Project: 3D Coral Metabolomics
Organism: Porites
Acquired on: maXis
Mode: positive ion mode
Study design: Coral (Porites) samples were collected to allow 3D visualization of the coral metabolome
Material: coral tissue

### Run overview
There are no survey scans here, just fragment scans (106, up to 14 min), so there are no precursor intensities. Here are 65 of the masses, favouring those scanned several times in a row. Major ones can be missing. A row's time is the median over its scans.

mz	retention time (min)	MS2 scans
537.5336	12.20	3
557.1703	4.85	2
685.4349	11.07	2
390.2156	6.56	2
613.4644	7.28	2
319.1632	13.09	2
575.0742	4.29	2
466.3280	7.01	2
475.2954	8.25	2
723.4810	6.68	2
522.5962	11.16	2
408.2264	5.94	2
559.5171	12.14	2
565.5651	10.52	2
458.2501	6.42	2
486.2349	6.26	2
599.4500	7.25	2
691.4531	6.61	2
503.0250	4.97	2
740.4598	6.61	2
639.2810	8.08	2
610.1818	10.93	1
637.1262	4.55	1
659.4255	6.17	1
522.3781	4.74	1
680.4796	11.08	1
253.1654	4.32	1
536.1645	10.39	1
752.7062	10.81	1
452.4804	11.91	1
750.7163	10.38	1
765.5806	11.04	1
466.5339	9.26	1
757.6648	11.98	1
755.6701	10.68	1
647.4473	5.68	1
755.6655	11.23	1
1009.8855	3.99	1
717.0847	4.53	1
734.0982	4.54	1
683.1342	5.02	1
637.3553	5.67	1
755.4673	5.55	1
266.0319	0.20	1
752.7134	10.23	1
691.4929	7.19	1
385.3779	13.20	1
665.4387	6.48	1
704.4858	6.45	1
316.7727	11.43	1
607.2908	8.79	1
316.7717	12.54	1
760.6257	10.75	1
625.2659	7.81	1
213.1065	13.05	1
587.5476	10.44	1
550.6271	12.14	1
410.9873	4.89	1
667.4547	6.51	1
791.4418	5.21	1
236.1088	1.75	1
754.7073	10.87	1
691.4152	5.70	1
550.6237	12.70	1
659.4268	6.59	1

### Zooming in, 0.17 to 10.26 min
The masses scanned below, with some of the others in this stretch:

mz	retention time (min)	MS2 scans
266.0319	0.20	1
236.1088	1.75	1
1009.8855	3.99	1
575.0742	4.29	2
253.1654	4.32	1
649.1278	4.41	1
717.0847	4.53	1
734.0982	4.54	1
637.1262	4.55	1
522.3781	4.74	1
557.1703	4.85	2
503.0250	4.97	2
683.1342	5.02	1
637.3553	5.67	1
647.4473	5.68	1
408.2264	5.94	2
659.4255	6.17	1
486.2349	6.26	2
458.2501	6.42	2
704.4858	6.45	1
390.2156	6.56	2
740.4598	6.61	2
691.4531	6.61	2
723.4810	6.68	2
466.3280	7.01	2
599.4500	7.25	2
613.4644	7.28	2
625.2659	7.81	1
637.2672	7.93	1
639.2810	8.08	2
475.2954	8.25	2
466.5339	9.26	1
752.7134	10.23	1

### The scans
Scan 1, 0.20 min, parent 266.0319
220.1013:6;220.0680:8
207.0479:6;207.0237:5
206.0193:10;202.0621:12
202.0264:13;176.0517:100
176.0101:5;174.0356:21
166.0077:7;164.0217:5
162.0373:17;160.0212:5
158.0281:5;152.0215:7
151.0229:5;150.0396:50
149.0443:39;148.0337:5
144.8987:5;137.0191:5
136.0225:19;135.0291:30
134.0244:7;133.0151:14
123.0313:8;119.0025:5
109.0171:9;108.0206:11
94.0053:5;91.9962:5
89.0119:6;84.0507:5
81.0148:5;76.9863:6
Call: Ranked ion formulas (unconfirmed): C8H12NO7S+, score 0.14.

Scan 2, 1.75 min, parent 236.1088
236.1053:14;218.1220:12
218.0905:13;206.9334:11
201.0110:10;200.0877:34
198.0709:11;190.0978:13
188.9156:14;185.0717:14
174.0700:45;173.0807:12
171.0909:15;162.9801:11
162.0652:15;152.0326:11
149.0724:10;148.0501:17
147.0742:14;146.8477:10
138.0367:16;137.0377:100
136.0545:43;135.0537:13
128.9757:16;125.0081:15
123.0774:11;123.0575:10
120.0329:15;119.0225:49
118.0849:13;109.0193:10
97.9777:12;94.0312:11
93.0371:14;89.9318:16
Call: Losses from the precursor: 2 H2O to 200.0877.

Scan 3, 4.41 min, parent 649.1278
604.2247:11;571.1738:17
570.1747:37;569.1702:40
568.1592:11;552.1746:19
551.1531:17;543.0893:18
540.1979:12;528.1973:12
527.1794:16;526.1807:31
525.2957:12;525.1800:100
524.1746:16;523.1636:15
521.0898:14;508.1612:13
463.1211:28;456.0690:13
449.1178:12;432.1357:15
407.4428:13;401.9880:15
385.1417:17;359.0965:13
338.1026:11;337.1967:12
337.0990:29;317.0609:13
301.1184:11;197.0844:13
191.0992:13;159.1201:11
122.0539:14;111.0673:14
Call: Losses from the precursor: SO3 to 569.1702, H3PO4 to 551.1531.

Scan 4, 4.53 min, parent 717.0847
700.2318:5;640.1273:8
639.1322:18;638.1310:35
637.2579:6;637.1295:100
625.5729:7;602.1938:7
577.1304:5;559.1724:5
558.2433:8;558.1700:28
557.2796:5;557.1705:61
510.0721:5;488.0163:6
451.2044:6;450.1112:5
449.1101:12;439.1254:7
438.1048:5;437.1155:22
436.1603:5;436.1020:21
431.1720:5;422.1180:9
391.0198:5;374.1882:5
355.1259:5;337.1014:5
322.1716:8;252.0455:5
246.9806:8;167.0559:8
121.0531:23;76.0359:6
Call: Likely formula C34H24N2O12S2 ([M+H]+, ion C34H25N2O12S2+). Confidence 0.75.
Chance of each structure for C34H24N2O12S2 [M+H]+: O=C1C(c2ccc(O)cc2)=c2c(c(-c3ccc(O)cc3)c(O)c3c2=c2cccc(OS(=O)(=O)O)c2=N3)N1CCc1ccc(OS(=O)(=O)O)cc1: 0.46; none of these: 0.54

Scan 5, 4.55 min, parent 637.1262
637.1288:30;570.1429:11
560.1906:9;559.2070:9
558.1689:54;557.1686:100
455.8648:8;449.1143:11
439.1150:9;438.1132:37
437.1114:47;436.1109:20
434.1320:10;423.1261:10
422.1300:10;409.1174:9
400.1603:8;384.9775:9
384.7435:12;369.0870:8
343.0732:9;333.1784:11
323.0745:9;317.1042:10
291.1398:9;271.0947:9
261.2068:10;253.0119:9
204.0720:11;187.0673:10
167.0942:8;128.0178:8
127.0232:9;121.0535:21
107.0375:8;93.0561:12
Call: Likely formula C34H24N2O9S ([M+H]+, ion C34H25N2O9S+). Confidence 0.75.
Chance of each structure for C34H24N2O9S [M+H]+: O=C1C(c2ccc(O)cc2)=c2c(c(-c3ccc(O)cc3)c(O)c3c2=c2cccc(OS(=O)(=O)O)c2=N3)N1CCc1ccc(O)cc1: 0.38; Dictyodendrin C, O=C1C(c2ccc(O)cc2)=C2C(=C(c3ccc(O)cc3)C(=O)N2CCc2ccc(O)cc2)c2c1[nH]c1c(OS(=O)(=O)O)cccc21: 0.24; none of these: 0.38

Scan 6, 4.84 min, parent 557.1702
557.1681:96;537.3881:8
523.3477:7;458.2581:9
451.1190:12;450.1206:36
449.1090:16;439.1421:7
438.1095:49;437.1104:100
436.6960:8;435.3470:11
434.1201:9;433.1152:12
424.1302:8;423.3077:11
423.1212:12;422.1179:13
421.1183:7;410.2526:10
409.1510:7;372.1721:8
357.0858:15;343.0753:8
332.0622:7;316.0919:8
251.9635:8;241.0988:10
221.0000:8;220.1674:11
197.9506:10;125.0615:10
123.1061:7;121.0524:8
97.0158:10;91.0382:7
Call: Tentative composition C34H25N2O6+. Confidence 0.60. Class: Indoles and derivatives.
Chance of each structure for C34H24N2O6 [M+H]+: dictyodendrin F, O=C1C(c2ccc(O)cc2)=C2C(=C(c3ccc(O)cc3)C(=O)N2CCc2ccc(O)cc2)c2c1[nH]c1c(O)cccc21: 0.29; O=C1C(c2ccc(O)cc2)=c2c(c(-c3ccc(O)cc3)c(O)c3c2=c2cccc(O)c2=N3)N1CCc1ccc(O)cc1: 0.09; none of these: 0.62

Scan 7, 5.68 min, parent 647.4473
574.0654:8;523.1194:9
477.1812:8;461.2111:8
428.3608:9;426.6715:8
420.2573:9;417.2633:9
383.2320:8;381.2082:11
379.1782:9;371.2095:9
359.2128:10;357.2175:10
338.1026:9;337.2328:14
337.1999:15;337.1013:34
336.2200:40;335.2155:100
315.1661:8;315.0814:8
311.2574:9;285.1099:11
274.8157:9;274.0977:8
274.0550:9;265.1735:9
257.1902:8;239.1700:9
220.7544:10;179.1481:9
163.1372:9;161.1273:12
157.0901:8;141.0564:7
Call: Tentative composition C36H64NaO8+. A better scan would help confirm this. Much of the strong signal is not assigned to this ion.

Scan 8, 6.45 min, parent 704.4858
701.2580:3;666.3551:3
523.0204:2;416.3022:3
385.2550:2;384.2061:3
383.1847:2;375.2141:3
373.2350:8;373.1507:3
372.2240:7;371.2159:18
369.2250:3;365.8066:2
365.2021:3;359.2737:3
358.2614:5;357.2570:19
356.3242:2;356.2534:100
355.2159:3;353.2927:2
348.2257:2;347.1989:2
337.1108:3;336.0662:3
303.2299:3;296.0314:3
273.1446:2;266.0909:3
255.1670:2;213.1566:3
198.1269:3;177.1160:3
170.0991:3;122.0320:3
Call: Ranked ion formulas (unconfirmed): C37H71NO9P+, score 0.30.

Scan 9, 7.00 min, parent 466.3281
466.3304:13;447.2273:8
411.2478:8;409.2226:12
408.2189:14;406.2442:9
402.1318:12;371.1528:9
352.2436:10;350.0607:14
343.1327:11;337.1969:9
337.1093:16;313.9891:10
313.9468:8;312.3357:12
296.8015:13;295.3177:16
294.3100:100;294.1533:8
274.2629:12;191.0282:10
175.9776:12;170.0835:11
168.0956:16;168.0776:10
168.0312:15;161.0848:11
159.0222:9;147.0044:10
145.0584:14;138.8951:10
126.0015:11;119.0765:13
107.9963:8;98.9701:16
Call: Tentative composition C23H49NO6P+. Much of the strong signal is not assigned to this ion.

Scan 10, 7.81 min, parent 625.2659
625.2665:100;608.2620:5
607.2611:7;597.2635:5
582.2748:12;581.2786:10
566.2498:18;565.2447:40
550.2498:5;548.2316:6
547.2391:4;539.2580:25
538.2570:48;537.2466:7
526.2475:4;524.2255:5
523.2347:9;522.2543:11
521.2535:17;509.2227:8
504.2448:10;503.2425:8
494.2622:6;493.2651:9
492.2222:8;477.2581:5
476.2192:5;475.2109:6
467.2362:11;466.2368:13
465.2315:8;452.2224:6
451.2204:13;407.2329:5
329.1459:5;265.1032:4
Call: Tentative composition C35H37N4O7+. Confidence 0.63.

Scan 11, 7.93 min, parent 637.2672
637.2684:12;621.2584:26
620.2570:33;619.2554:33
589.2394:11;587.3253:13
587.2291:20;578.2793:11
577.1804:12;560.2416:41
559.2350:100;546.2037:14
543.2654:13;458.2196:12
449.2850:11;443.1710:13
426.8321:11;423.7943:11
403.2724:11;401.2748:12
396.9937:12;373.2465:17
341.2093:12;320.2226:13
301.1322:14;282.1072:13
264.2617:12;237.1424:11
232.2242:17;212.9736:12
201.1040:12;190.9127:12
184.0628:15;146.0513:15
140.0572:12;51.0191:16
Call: Losses from the precursor: H2O to 619.2554, C3H9NO2 to 546.2037.

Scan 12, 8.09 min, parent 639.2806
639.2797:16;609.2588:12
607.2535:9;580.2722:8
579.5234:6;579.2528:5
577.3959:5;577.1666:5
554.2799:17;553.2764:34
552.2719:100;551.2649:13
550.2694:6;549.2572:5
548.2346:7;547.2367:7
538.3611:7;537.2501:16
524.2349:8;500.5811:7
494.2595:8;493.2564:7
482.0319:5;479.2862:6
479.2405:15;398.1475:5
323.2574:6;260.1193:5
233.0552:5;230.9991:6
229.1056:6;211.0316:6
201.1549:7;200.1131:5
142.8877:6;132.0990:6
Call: Tentative composition C36H39N4O7+. A better scan would help confirm this.

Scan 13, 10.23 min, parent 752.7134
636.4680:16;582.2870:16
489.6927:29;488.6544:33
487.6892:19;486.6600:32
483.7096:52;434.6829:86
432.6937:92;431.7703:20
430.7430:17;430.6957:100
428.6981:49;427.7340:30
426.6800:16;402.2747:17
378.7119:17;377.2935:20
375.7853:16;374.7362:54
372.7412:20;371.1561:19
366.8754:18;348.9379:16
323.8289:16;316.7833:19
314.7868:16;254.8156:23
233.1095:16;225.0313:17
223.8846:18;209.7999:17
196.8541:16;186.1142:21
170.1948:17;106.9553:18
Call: Tentative composition C47H94NO5+. Much of the strong signal is not assigned to this ion.

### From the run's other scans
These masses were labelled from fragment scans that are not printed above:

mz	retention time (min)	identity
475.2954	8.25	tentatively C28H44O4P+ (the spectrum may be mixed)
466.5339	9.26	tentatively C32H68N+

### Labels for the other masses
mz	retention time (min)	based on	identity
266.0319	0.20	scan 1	unlabelled
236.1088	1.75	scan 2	unlabelled
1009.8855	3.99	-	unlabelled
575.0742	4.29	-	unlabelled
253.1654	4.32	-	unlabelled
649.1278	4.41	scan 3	unlabelled
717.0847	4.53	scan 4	probably C34H24N2O12S2 [M+H]+
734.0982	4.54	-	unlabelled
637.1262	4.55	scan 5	probably C34H24N2O9S [M+H]+
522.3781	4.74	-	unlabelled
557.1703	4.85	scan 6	tentatively C34H25N2O6+
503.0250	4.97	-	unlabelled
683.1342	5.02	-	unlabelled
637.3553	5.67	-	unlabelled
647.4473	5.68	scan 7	tentatively C36H64NaO8+ (the spectrum may be mixed)
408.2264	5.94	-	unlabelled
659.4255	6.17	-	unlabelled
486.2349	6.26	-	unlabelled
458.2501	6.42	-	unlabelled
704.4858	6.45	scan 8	unlabelled
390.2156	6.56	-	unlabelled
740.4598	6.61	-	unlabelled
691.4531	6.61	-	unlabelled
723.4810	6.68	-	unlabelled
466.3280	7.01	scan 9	tentatively C23H49NO6P+ (the spectrum may be mixed)
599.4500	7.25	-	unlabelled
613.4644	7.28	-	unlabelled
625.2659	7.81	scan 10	tentatively C35H37N4O7+
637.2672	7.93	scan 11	unlabelled
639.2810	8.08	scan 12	tentatively C36H39N4O7+
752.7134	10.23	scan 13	tentatively C47H94NO5+ (the spectrum may be mixed)